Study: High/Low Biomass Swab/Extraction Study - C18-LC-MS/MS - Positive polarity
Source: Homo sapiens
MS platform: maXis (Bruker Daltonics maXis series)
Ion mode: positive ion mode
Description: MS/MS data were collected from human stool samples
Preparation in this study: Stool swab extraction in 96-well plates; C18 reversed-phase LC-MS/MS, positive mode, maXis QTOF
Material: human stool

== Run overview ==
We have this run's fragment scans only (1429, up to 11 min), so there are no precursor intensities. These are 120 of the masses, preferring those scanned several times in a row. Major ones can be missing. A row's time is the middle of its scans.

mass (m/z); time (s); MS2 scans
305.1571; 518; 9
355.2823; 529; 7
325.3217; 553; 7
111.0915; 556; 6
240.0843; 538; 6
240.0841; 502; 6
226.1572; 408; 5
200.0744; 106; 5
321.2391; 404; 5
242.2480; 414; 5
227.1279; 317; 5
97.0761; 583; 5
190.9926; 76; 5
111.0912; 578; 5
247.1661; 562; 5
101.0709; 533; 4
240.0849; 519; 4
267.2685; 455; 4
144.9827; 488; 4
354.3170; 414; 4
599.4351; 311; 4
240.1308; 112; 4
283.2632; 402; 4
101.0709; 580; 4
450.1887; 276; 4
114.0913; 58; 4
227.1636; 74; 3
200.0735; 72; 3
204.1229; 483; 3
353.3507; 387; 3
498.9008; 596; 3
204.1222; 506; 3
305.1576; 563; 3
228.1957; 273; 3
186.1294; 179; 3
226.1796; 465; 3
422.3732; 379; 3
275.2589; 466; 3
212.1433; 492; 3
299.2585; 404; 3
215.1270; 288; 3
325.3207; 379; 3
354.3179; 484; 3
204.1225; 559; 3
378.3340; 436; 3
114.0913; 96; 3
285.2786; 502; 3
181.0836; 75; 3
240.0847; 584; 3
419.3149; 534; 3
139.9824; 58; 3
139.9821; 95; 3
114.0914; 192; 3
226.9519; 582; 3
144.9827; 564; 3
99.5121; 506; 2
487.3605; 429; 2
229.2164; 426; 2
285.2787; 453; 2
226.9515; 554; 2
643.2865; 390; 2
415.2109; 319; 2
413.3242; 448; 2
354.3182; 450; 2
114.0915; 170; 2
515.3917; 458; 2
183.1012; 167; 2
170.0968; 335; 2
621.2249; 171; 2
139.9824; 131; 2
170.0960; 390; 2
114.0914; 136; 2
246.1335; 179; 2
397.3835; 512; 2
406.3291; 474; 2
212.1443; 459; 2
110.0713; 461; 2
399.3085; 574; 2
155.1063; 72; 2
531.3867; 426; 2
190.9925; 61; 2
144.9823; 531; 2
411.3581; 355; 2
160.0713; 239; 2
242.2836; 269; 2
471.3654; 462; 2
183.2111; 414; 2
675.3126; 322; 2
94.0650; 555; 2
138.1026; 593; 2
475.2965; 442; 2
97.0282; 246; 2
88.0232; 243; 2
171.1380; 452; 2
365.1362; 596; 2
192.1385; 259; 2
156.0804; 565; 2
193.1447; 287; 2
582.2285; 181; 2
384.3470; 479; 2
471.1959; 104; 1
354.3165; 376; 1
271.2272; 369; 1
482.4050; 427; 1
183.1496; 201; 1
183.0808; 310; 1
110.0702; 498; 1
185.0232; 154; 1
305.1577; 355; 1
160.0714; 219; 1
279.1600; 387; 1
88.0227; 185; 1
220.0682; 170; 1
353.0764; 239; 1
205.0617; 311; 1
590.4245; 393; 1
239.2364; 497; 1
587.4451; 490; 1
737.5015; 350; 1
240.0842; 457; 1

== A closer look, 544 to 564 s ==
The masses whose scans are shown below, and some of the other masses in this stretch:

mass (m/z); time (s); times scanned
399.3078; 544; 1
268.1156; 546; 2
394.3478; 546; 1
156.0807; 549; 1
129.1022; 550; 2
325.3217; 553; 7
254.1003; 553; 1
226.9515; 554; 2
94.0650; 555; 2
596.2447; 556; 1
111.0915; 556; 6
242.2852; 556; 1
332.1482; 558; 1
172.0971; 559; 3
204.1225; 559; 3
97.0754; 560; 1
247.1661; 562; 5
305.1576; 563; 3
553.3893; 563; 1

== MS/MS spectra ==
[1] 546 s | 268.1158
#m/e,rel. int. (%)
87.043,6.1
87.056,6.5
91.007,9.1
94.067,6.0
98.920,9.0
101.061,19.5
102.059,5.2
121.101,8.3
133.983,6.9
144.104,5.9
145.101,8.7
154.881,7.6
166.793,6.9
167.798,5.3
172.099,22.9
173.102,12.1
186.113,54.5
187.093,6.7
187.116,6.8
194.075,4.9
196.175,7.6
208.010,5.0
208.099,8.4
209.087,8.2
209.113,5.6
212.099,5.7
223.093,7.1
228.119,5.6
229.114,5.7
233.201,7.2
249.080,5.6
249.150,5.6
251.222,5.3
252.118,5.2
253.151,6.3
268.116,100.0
Ion C11H19NNaO5+, likely [M+Na]+ of C11H19NO5; structure open. This scan alone may not settle the call. (p = 0.86).
Candidates for C11H19NO5 [M+Na]+, with the chance of each:
  9% CCC(=O)OCCN(CCOC(C)=O)C(C)=O (in silico)
  8% 2-[formyl(2-propanoyloxyethyl)amino]ethyl propanoate, CCC(=O)OCCN(C=O)CCOC(=O)CC
  83% other
Fragment ions:
  m/z 268.116 C11H19NNaO5+ precursor
  m/z 223.093 C10H16NaO4+ loss of CH3NO
  m/z 208.099 C11H14NO3+
  m/z 187.093 C7H16NaO4+ loss of C4H3NO
  m/z 186.113 C9H16NO3+ loss of C2H3NaO2
  m/z 172.099 C8H14NO3+ loss of C3H5NaO2
  m/z 145.101 C11H13+
  m/z 121.101 C9H13+
  m/z 101.061 C5H9O2+
  m/z 87.043 C4H7O2+

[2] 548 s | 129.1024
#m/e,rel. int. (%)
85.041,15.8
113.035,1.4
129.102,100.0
The ion is C6H13N2O+. This scan alone may not settle the call. (p = 0.93).
Fragment ions:
  m/z 129.102 C6H13N2O+ precursor
  m/z 85.041 C3H5N2O+ loss of C3H8

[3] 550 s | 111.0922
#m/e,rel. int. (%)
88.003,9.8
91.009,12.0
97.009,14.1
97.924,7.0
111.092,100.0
Tentative composition C6H11N2+. This scan alone may not settle the call.

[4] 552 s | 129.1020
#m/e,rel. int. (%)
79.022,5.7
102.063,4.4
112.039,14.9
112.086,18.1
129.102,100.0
Tentative composition C6H13N2O+. This scan alone may not settle the call.

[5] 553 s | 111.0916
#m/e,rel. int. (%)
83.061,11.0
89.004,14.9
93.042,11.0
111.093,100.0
Tentative composition C6H11N2+.

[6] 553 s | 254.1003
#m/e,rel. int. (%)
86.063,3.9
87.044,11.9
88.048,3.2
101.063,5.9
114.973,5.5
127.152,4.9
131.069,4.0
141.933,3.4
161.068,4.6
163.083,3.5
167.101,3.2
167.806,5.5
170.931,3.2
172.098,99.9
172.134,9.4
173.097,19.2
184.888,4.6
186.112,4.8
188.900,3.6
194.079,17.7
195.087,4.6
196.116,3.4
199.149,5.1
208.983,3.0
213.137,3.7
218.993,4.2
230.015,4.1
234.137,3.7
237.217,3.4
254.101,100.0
Tentatively 2-[acetyl(2-acetyloxyethyl)amino]ethyl acetate, CC(=O)OCCN(CCOC(C)=O)C(C)=O (C10H17NO5, [M+Na]+). This scan alone may not settle the call. (p = 0.55).
Candidates for C10H17NO5 [M+Na]+, with the chance of each:
  55% 2-[acetyl(2-acetyloxyethyl)amino]ethyl acetate, CC(=O)OCCN(CCOC(C)=O)C(C)=O
  45% other
Fragment ions:
  m/z 254.101 C10H17NNaO5+ precursor
  m/z 194.079 C8H13NNaO3+ loss of C2H4O2
  m/z 186.112 C9H16NO3+ loss of CHNaO2
  m/z 172.098 C8H14NO3+ loss of C2H3NaO2
  m/z 87.044 C4H7O2+

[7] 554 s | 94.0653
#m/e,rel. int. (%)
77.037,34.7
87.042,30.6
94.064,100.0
Tentative composition C6H8N+. May be an in-source fragment. (p = 0.62).
Fragment ions:
  m/z 94.064 C6H8N+ precursor
  m/z 77.037 C6H5+ loss of NH3

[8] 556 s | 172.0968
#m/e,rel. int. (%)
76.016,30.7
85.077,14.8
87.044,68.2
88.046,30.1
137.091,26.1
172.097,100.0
Tentative composition C8H14NO3+. (p = 0.85).
Fragment ions:
  m/z 172.097 C8H14NO3+ precursor
  m/z 87.044 C4H7O2+ loss of C4H7NO

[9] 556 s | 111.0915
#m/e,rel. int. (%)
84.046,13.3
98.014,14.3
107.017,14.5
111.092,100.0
Tentative composition C6H11N2+.

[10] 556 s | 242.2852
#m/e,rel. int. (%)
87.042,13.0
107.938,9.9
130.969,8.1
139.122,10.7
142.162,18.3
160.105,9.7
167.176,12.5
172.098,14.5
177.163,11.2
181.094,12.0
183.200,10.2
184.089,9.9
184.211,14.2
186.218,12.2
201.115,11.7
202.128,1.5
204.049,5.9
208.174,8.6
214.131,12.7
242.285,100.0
Tentative composition C16H36N+. This scan alone may not settle the call.

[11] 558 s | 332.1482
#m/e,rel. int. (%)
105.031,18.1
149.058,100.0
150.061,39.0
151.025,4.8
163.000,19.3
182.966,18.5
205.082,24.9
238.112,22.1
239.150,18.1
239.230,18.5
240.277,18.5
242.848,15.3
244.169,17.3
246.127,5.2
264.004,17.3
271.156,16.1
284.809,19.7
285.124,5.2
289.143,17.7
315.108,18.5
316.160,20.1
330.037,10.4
Tentative composition C18H22NO5+. This scan alone may not settle the call. Some main peaks are unassigned, so the spectrum may be mixed.

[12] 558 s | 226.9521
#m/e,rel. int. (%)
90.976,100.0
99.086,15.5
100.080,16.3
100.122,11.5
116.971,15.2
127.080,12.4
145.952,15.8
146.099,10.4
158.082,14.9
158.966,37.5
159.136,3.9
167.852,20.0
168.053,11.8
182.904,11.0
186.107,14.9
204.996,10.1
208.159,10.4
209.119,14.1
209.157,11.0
Reads as salt cluster ion. This scan alone may not settle the call. (p = 0.72)

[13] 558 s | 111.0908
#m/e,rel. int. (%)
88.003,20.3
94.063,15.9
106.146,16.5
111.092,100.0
Tentative composition C6H11N2+. This scan alone may not settle the call.

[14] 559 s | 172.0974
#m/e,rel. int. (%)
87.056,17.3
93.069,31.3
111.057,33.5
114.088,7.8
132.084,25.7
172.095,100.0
Tentative composition C8H14NO3+. This scan alone may not settle the call.

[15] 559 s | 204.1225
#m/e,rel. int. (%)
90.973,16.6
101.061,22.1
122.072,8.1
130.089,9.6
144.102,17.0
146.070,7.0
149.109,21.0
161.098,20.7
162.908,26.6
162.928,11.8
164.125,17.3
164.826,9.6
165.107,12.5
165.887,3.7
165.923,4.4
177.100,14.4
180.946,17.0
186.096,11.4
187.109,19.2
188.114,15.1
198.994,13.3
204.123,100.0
Tentative composition C9H18NO4+. This scan alone may not settle the call. Some main peaks are unassigned, so the spectrum may be mixed.

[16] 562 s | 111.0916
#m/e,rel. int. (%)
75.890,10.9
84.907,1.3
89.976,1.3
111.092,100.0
Tentative composition C6H11N2+.

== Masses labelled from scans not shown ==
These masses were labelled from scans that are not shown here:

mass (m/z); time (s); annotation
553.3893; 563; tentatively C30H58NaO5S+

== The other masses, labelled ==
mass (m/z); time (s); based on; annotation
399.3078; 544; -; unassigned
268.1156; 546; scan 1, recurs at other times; probably C11H19NO5 [M+Na]+ (perhaps background, or a peak's tail)
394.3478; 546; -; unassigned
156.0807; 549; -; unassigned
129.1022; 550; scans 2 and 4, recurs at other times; probably C6H13N2O+ (perhaps background, or a peak's tail)
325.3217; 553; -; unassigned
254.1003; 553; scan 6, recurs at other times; tentatively 2-[acetyl(2-acetyloxyethyl)amino]ethyl acetate, C10H17NO5 [M+Na]+, usually a lab contaminant (perhaps background, or a peak's tail)
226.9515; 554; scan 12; probably a salt cluster ion
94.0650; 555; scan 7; tentatively C6H8N+
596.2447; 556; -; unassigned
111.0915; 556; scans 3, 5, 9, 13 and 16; tentatively C6H11N2+
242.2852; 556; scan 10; tentatively C16H36N+
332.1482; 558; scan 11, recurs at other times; tentatively C18H22NO5+ (the spectrum may be mixed) (perhaps background, or a peak's tail)
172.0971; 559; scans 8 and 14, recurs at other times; tentatively C8H14NO3+ (perhaps background, or a peak's tail)
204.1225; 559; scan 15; tentatively C9H18NO4+ (the spectrum may be mixed)
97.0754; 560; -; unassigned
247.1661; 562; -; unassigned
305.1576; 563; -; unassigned